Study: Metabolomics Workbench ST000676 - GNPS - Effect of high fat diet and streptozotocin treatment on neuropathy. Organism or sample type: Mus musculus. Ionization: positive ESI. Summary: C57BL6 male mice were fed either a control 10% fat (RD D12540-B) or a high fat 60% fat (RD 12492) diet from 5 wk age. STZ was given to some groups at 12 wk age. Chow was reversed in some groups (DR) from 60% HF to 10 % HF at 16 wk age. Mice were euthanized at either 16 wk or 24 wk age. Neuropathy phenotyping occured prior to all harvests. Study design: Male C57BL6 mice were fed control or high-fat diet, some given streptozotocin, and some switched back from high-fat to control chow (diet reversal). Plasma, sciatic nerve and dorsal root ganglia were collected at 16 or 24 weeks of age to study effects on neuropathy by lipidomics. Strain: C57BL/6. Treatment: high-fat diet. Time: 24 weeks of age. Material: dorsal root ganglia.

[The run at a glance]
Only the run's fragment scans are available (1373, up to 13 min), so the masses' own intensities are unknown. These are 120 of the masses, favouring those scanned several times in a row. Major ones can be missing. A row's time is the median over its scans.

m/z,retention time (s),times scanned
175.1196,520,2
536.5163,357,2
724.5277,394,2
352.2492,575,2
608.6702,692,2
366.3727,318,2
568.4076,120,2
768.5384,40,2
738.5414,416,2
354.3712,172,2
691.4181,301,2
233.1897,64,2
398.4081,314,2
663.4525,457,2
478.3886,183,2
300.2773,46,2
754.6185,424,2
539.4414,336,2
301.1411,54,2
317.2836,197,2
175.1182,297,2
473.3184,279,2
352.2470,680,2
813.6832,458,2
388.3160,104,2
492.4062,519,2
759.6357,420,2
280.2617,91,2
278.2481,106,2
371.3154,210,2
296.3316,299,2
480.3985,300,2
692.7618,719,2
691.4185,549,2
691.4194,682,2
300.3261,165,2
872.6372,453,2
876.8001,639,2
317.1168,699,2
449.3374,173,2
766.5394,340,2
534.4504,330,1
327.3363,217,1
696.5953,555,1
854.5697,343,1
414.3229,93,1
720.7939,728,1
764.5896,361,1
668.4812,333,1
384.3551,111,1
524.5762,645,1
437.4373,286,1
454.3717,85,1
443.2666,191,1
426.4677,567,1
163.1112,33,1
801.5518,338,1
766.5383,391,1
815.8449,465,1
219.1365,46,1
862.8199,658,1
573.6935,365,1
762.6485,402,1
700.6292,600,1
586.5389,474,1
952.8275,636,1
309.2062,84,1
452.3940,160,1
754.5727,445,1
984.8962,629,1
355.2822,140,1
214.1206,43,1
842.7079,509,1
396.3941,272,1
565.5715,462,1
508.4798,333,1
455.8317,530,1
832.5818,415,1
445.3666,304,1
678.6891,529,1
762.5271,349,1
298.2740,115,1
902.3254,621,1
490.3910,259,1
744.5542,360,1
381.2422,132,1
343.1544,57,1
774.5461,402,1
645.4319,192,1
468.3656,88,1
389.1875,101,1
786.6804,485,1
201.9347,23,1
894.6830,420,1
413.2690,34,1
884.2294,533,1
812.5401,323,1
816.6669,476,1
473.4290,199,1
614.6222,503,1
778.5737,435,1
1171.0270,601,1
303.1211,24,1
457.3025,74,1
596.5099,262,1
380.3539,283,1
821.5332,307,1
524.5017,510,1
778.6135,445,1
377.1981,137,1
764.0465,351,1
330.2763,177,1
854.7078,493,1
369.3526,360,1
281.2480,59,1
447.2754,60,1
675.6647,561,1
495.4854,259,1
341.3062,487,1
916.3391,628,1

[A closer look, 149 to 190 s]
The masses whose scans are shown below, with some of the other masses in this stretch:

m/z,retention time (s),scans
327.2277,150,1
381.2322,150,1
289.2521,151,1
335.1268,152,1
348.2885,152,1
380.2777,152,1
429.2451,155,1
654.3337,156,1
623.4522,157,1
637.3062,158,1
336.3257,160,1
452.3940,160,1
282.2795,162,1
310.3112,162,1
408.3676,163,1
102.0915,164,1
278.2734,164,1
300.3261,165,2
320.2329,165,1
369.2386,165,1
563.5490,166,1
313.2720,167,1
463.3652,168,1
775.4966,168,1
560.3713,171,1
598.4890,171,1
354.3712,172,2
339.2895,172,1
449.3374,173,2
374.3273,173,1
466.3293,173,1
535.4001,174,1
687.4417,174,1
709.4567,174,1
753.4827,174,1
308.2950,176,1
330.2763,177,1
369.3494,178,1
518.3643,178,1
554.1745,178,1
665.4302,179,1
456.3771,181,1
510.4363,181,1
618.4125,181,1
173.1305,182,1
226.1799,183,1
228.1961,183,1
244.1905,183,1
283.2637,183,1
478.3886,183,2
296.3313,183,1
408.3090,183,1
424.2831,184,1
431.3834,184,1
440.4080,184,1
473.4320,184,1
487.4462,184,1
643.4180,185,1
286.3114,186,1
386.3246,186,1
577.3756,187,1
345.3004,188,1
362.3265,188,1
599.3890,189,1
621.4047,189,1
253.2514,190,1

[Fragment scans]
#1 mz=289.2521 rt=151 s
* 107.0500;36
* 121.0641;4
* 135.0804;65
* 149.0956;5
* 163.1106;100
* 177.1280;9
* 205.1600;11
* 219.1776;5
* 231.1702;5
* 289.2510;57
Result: Best ion formula, uncertain: C20H33O+. This ion alone may not settle the call.

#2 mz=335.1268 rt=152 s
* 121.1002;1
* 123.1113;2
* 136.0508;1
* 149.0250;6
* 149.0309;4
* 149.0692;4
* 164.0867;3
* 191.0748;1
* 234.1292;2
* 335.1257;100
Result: Best ion formula, uncertain: C19H20NaO4+. This ion alone may not settle the call.

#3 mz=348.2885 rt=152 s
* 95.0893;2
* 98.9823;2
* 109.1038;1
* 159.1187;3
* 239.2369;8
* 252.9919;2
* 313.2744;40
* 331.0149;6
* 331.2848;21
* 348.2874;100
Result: Best ion formula, uncertain: C20H39NNaO2+. This ion alone may not settle the call. Estimated probability 0.62.
Annotated peaks:
- 348.2874 = C20H39NNaO2+ (precursor)
- 239.2369 = C16H31O+

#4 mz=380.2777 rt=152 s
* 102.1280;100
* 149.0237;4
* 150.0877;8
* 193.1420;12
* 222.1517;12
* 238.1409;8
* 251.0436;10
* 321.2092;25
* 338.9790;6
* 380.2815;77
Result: Low-mass fragments fit 102.1280 C6H16N+. Tentative formulas, best first: C22H38NO4+, score 0.13. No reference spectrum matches.

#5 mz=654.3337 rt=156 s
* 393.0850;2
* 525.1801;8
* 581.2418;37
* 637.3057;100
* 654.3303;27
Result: [M+NH4]+ of C33H50O8P2; best candidate, uncertain: CC(C)(C)c1ccc(OP2(=O)OCC3(CO2)COP(=O)(Oc2ccc(C(C)(C)C)cc2C(C)(C)C)OC3)c(C(C)(C)C)c1. Estimated probability 0.63.
Ranked candidates for C33H50O8P2 [M+NH4]+:
- CC(C)(C)c1ccc(OP2(=O)OCC3(CO2)COP(=O)(Oc2ccc(C(C)(C)C)cc2C(C)(C)C)OC3)c(C(C)(C)C)c1, p=0.63
- not listed, p=0.37
Annotated peaks:
- 654.3303 = C33H54NO8P2+ (precursor)
- 637.3057 = C33H51O8P2+
- 581.2418 = C29H43O8P2+
- 525.1801 = C25H35O8P2+

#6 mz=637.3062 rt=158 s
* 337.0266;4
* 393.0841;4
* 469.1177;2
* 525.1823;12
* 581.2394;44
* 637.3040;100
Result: Appears at about the same time as scan 5, and together they fit one molecule, C33H50O8P2, as [M+NH4]+ there and [M+H]+ here. So this ion is probably C33H51O8P2+.
Annotated peaks:
- 637.3040 = C33H51O8P2+ (precursor)
- 581.2394 = C29H43O8P2+
- 525.1823 = C25H35O8P2+
- 469.1177 = C21H27O8P2+
- 393.0841 = C15H23O8P2+

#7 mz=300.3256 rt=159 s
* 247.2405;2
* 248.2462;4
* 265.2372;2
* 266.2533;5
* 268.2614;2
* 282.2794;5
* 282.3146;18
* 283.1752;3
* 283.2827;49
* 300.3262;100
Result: Ion formula C19H42NO+; adduct and structure open. A better scan would help confirm this.

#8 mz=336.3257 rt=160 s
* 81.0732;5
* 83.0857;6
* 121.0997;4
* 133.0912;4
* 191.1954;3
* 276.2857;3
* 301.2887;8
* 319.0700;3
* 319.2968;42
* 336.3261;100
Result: Best ion formula, uncertain: C22H42NO+.

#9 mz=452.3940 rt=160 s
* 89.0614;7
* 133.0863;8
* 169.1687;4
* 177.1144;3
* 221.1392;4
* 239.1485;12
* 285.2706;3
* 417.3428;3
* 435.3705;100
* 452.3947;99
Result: [M+NH4]+ of C24H50O6; a weak lead is CCCCCCCCCCCCCCOCCOCCOCCOCCOCCO or something close to it. Estimated probability 0.63.
Annotated peaks:
- 452.3947 = C24H54NO6+ (precursor)
- 435.3705 = C24H51O6+
- 239.1485 = C10H23O6+

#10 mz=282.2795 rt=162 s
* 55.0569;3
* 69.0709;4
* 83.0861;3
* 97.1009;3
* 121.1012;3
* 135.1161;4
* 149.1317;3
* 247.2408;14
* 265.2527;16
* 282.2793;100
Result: A weak lead: FA 18:1 amide, C18H35NO, [M+H]+. Estimated probability 0.51.
Annotated peaks:
- 282.2793 = C18H36NO+ (precursor)
- 265.2527 = C18H33O+
- 247.2408 = C18H31+
- 149.1317 = C11H17+
- 135.1161 = C10H15+
- 121.1012 = C9H13+
- 97.1009 = C7H13+
- 83.0861 = C6H11+
- 69.0709 = C5H9+

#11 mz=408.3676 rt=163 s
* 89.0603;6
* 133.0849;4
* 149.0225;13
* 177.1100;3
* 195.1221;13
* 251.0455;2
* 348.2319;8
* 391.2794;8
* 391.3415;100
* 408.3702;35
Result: [M+NH4]+ of C22H46O5; a weak lead is 2-[2-[2-(2-tetradecoxyethoxy)ethoxy]ethoxy]ethanol, CCCCCCCCCCCCCCOCCOCCOCCOCCO or something close to it. Estimated probability 0.61. Class: Organooxygen compounds.
Annotated peaks:
- 408.3702 = C22H50NO5+ (precursor)
- 391.3415 = C22H47O5+
- 195.1221 = C8H19O5+

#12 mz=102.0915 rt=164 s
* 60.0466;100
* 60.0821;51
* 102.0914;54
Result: Best ion formula, uncertain: C5H12NO+.

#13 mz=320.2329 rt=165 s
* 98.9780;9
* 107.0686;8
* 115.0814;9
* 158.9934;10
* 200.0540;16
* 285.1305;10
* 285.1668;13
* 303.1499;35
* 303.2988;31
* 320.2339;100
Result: Comes out with scan 10, and together they fit one molecule, C18H35NO, as [M+H]+ there and [M+K]+ here. From this scan alone: Formula: undetermined. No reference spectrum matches.

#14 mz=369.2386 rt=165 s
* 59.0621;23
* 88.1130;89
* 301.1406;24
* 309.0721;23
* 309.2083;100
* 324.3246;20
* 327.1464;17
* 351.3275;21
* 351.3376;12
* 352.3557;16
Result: Low-mass fragments fit 88.1130 C5H14N+. Formula: undetermined. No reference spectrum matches.

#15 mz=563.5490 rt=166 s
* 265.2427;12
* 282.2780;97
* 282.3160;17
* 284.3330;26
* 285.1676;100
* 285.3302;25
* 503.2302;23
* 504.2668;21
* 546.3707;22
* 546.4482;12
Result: Appears at about the same time as scan 10, and together they fit one molecule, C18H35NO, as [M+H]+ there and [2M+H]+ here. So this ion is probably C36H71N2O2+.

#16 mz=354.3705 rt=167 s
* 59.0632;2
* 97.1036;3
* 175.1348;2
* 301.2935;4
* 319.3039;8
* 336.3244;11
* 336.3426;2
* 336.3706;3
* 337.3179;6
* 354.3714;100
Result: Formula: undetermined. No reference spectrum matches.

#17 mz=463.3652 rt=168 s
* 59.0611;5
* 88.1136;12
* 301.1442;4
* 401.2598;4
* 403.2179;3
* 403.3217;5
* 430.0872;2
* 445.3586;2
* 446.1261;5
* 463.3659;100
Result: Low-mass fragments fit 59.0611 C2H7N2+. Formula: undetermined. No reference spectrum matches.

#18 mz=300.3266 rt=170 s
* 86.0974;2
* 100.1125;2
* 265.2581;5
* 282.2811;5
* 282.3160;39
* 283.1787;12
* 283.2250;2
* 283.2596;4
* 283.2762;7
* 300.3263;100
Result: Ion C19H42NO+, likely [M+H]+ of C19H41NO; structure open. Estimated probability 0.86.
Ranked candidates for C19H41NO [M+H]+:
- 18-(methylamino)octadecan-7-ol, CCCCCCC(O)CCCCCCCCCCCNC, p=0.12
- 1-aminononadecan-2-ol, CCCCCCCCCCCCCCCCCC(O)CN, p=0.03
- not listed, p=0.85
Annotated peaks:
- 300.3263 = C19H42NO+ (precursor)
- 282.3160 = C19H40N+
- 100.1125 = C6H14N+

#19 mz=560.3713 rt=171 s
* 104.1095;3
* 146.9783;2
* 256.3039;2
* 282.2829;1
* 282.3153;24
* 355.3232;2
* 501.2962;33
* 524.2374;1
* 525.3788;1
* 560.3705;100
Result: Ion C27H56NNaO7P+, likely [M+Na]+ of C27H56NO7P; structure open. Estimated probability 0.89.
Annotated peaks:
- 560.3705 = C27H56NNaO7P+ (precursor)
- 501.2962 = C24H47NaO7P+
- 282.3153 = C19H40N+

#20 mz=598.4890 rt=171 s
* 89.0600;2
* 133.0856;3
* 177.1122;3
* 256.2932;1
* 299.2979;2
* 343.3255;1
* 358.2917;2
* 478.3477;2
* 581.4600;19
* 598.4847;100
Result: Best ion formula, uncertain: C31H68NO9+. A better scan would help confirm this. Estimated probability 0.73.
Ranked candidates for C31H64O9 [M+NH4]+:
- CCCCCCCCCCCCCCCOCCOCCOCCOCCOCCOCCOCCOCCO, p=0.36
- not listed, p=0.64
Annotated peaks:
- 598.4847 = C31H68NO9+ (precursor)
- 581.4600 = C31H65O9+

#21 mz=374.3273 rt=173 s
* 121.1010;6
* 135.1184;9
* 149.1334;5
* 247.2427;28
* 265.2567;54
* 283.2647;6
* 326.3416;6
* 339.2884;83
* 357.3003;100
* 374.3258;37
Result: Probably MG 18:1, C21H40O4, as [M+NH4]+. Estimated probability 0.90.
Annotated peaks:
- 374.3258 = C21H44NO4+ (precursor)
- 357.3003 = C21H41O4+
- 339.2884 = C21H39O3+
- 283.2647 = C18H35O2+
- 247.2427 = C18H31+
- 149.1334 = C11H17+
- 121.1010 = C9H13+

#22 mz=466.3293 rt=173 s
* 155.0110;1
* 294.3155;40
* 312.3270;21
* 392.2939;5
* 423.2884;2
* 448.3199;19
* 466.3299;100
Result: Ion C23H49NO6P+, likely [M+H]+ of C23H48NO6P; structure open. Estimated probability 0.98. Class: Glycerophospholipids.
Annotated peaks:
- 466.3299 = C23H49NO6P+ (precursor)
- 448.3199 = C23H47NO5P+
- 392.2939 = C20H43NO4P+
- 312.3270 = C20H42NO+
- 294.3155 = C20H40N+

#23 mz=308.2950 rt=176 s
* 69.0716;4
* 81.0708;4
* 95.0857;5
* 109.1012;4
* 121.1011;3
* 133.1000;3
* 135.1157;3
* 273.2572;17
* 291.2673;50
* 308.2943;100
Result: Ion formula C20H38NO+; adduct and structure open. Estimated probability 0.99.
Annotated peaks:
- 308.2943 = C20H38NO+ (precursor)
- 291.2673 = C20H35O+
- 273.2572 = C20H33+
- 121.1011 = C9H13+
- 109.1012 = C8H13+
- 95.0857 = C7H11+
- 81.0708 = C6H9+

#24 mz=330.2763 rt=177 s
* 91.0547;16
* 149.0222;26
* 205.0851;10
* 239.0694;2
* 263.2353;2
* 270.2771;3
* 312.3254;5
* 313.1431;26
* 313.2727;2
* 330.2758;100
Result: Ion formula C20H37NNaO+; adduct and structure open. This ion alone may not settle the call.

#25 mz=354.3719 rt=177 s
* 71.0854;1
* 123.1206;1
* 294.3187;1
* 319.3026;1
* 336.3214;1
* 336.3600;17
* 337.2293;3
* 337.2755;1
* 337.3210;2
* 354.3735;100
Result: Mass differences fit H2O to 336.3600. Low-mass fragments fit 71.0854 C5H11+. Formula: undetermined. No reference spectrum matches.

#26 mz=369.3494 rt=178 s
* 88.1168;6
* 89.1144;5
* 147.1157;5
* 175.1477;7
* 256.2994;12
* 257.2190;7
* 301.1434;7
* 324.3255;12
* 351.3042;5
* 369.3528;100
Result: Best ion formula, uncertain: C27H45+. A better scan would help confirm this.

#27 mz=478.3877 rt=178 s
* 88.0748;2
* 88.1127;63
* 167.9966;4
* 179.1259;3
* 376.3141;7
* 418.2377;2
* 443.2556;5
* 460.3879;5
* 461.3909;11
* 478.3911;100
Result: Ion formula C29H52NO4+; adduct and structure open. A better scan would help confirm this. Estimated probability 0.95.
Annotated peaks:
- 478.3911 = C29H52NO4+ (precursor)
- 376.3141 = C28H40+•
- 88.1127 = C5H14N+

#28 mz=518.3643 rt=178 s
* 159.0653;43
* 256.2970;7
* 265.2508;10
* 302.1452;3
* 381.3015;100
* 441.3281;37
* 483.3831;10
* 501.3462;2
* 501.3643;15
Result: [M+NH4]+ of C27H48O8; a weak lead is 2,3-diacetyloxypropyl 12-acetyloxyoctadecanoate, CCCCCCC(CCCCCCCCCCC(=O)OCC(COC(C)=O)OC(C)=O)OC(C)=O or something close to it. Estimated probability 0.52.
Ranked candidates for C27H48O8 [M+NH4]+:
- 2,3-diacetyloxypropyl 12-acetyloxyoctadecanoate, CCCCCCC(CCCCCCCCCCC(=O)OCC(COC(C)=O)OC(C)=O)OC(C)=O, p=0.39
- 1,3-diacetyloxypropan-2-yl 12-acetyloxyoctadecanoate, CCCCCCC(CCCCCCCCCCC(=O)OC(COC(C)=O)COC(C)=O)OC(C)=O, p=0.07
- 2,3-diacetyloxypropyl 10-acetyloxyoctadecanoate, CCCCCCCCC(CCCCCCCCC(=O)OCC(COC(C)=O)OC(C)=O)OC(C)=O, p=0.04
- not listed, p=0.50
Annotated peaks:
- 381.3015 = C23H41O4+
- 265.2508 = C18H33O+
- 159.0653 = C7H11O4+

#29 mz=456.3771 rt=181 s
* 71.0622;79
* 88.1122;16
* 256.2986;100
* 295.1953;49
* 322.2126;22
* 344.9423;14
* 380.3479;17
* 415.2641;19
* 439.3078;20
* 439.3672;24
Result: Low-mass fragments fit 88.1122 C5H14N+. Formula: undetermined. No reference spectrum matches.

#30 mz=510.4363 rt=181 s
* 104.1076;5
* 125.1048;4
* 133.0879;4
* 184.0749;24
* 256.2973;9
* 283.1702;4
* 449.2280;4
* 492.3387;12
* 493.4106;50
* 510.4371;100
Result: Mass differences fit NH3 to 493.4106. Low-mass fragments fit 104.1076 C5H14NO+. Formula: undetermined. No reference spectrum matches.

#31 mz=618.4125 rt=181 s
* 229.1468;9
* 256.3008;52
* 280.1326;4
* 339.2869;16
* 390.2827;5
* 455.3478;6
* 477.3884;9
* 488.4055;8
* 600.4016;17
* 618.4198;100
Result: Mass differences fit H2O to 600.4016. Tentative formulas, best first: C34H56N3O7+, score 0.11. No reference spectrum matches.

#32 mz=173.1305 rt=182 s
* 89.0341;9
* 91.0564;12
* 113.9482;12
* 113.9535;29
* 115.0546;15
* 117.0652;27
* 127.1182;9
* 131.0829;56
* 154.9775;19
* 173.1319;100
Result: Mass differences fit C3H6 to 131.0829. Formula: undetermined. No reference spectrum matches.

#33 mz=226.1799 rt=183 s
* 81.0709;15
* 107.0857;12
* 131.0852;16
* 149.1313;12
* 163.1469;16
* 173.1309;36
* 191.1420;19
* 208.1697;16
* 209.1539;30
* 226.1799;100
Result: Ion formula C13H24NO2+; adduct and structure open. A better scan would help confirm this.

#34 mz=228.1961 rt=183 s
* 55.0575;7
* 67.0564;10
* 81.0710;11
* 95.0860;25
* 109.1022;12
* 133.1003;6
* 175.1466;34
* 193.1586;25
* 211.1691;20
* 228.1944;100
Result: Ion formula C13H26NO2+; adduct and structure open. A better scan would help confirm this. Estimated probability 0.98.
Annotated peaks:
- 228.1944 = C13H26NO2+ (precursor)
- 211.1691 = C13H23O2+
- 193.1586 = C13H21O+
- 133.1003 = C10H13+
- 95.0860 = C7H11+

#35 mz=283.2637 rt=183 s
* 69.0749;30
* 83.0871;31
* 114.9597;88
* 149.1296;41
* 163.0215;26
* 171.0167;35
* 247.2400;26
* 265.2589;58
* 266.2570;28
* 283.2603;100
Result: Ion formula C18H35O2+; adduct and structure open. A better scan would help confirm this.

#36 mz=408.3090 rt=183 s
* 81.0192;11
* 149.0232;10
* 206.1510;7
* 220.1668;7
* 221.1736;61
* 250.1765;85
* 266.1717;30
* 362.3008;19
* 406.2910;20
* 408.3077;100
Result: Ion formula C24H42NO4+; adduct and structure open. A better scan would help confirm this.

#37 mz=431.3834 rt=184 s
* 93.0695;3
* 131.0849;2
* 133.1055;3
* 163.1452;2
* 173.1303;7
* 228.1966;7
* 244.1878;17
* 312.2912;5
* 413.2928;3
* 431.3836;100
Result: Low-mass fragments fit 131.0849 C10H11+, 93.0695 C7H9+. Formula: undetermined. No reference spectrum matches.

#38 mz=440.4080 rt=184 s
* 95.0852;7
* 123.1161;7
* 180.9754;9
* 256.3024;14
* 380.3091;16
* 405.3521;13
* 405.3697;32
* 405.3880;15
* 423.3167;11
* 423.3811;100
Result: Mass differences fit NH3 to 423.3811, H2O + NH3 to 405.3697. Low-mass fragments fit 123.1161 C9H15+, 95.0852 C7H11+. Formula: undetermined. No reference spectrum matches.

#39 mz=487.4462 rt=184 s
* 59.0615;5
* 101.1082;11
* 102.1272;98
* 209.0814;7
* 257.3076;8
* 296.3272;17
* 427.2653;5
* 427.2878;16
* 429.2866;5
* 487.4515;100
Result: Low-mass fragments fit 102.1272 C6H16N+, 101.1082 C5H13N2+. Tentative formulas, best first: C28H59N2O4+, score 0.28. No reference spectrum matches.

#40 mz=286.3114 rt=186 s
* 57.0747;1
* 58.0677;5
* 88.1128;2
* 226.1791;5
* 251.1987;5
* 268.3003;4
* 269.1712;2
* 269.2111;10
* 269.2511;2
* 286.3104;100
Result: Mass differences fit H2O to 268.3003. Low-mass fragments fit 88.1128 C5H14N+. Formula: undetermined. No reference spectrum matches.

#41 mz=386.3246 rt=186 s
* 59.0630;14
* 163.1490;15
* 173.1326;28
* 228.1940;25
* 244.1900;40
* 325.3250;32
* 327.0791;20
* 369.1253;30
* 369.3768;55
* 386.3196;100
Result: Low-mass fragments fit 173.1326 C13H17+, 163.1490 C12H19+. Formula: undetermined. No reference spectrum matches.

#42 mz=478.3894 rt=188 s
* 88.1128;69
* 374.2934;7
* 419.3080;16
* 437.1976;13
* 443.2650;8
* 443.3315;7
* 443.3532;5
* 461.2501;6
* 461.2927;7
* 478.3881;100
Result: Best ion formula, uncertain: C29H52NO4+. Estimated probability 0.69.
Annotated peaks:
- 478.3881 = C29H52NO4+ (precursor)
- 443.3532 = C29H47O3+
- 88.1128 = C5H14N+

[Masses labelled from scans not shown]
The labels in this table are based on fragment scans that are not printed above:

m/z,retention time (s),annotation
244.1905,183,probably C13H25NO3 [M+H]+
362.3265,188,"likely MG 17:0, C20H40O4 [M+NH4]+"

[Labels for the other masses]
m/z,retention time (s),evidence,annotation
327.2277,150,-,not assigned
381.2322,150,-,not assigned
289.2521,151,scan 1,tentatively C20H33O+
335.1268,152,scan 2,tentatively C19H20NaO4+
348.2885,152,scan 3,tentatively C20H39NNaO2+
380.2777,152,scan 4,not assigned
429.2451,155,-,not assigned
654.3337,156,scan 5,"tentatively CC(C)(C)c1ccc(OP2(=O)OCC3(CO2)COP(=O)(Oc2ccc(C(C)(C)C)cc2C(C)(C)C)OC3)c(C(C)(C)C)c1, C33H50O8P2 [M+NH4]+, usually a lab contaminant"
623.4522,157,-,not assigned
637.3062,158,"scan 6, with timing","probably [M+H]+ of the molecule that gives 654.3337 (C33H50O8P2), usually a lab contaminant"
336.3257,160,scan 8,tentatively C22H42NO+
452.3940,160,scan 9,"tentatively CCCCCCCCCCCCCCOCCOCCOCCOCCOCCO or an isomer, C24H50O6 [M+NH4]+, usually a lab contaminant"
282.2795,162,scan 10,"tentatively FA 18:1 amide, C18H35NO [M+H]+, usually a lab contaminant"
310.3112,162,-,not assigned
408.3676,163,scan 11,"tentatively 2-[2-[2-(2-tetradecoxyethoxy)ethoxy]ethoxy]ethanol or an isomer, C22H46O5 [M+NH4]+, usually a lab contaminant"
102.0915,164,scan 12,tentatively C5H12NO+
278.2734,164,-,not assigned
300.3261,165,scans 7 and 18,probably C19H41NO [M+H]+
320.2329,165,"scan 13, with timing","probably [M+K]+ of the molecule that gives 282.2795 (tentatively FA 18:1 amide), usually a lab contaminant"
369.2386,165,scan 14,not assigned
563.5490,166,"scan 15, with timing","probably [2M+H]+ of the molecule that gives 282.2795 (tentatively FA 18:1 amide), usually a lab contaminant"
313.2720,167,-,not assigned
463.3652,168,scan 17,not assigned
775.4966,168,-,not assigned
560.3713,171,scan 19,probably C27H56NO7P [M+Na]+
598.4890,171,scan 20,tentatively C31H68NO9+
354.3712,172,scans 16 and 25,not assigned
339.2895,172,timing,probably [M+H-H2O]+ of the molecule that gives 374.3273 (likely MG 18:1)
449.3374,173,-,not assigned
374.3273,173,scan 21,"likely MG 18:1, C21H40O4 [M+NH4]+"
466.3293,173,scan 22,probably C23H48NO6P [M+H]+
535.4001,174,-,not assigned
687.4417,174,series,"probably a PEG-type polymer or detergent, one of a series with steps of C2H4O"
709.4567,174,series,"probably a PEG-type polymer or detergent, one of a series with steps of C2H4O"
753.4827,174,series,"probably a PEG-type polymer or detergent, one of a series with steps of C2H4O"
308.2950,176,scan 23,C20H38NO+
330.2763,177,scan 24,probably C20H37NNaO+
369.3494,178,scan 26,tentatively C27H45+
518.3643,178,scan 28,"tentatively 2,3-diacetyloxypropyl 12-acetyloxyoctadecanoate or an isomer, C27H48O8 [M+NH4]+"
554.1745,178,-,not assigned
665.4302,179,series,"probably a PEG-type polymer or detergent, one of a series with steps of C2H4O"
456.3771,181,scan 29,not assigned
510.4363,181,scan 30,not assigned
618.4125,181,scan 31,not assigned
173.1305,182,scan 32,not assigned
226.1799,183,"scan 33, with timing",probably [M+H-H2O]+ of the molecule that gives 244.1905 (C13H25NO3)
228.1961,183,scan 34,probably C13H26NO2+
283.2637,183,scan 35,probably C18H35O2+
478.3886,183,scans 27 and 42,probably C29H52NO4+
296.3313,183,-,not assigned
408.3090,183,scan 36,probably C24H42NO4+
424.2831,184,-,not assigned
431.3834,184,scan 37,not assigned
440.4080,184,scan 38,not assigned
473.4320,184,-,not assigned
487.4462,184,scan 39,not assigned
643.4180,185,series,"probably a PEG-type polymer or detergent, one of a series with steps of C2H4O"
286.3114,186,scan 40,not assigned
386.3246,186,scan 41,not assigned
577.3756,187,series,"probably a PEG-type polymer or detergent, one of a series with steps of C2H4O"
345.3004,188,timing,probably [M+H]+ of the molecule that gives 362.3265 (likely MG 17:0)
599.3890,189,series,"probably a PEG-type polymer or detergent, one of a series with steps of C2H4O"
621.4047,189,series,"probably a PEG-type polymer or detergent, one of a series with steps of C2H4O"
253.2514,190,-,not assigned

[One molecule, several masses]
- At 156 s, 2 masses probably come from one molecule, tentatively CC(C)(C)c1ccc(OP2(=O)OCC3(CO2)COP(=O)(Oc2ccc(C(C)(C)C)cc2C(C)(C)C)OC3)c(C(C)(C)C)c1 (C33H50O8P2), usually a lab contaminant: 654.3337 [M+NH4]+ and 637.3062 [M+H]+.
- At 162 s, 3 masses probably come from one molecule, tentatively FA 18:1 amide (C18H35NO), usually a lab contaminant: 282.2795 [M+H]+, 320.2329 [M+K]+ and 563.5490 [2M+H]+.
- At 173 s, 2 masses probably come from one molecule, likely MG 18:1 (C21H40O4): 374.3273 [M+NH4]+ and 339.2895 [M+H-H2O]+.
- At 183 s, 2 masses probably come from one molecule, C13H25NO3: 244.1905 [M+H]+ and 226.1799 [M+H-H2O]+.
- At 188 s, 2 masses probably come from one molecule, likely MG 17:0 (C20H40O4): 362.3265 [M+NH4]+ and 345.3004 [M+H]+.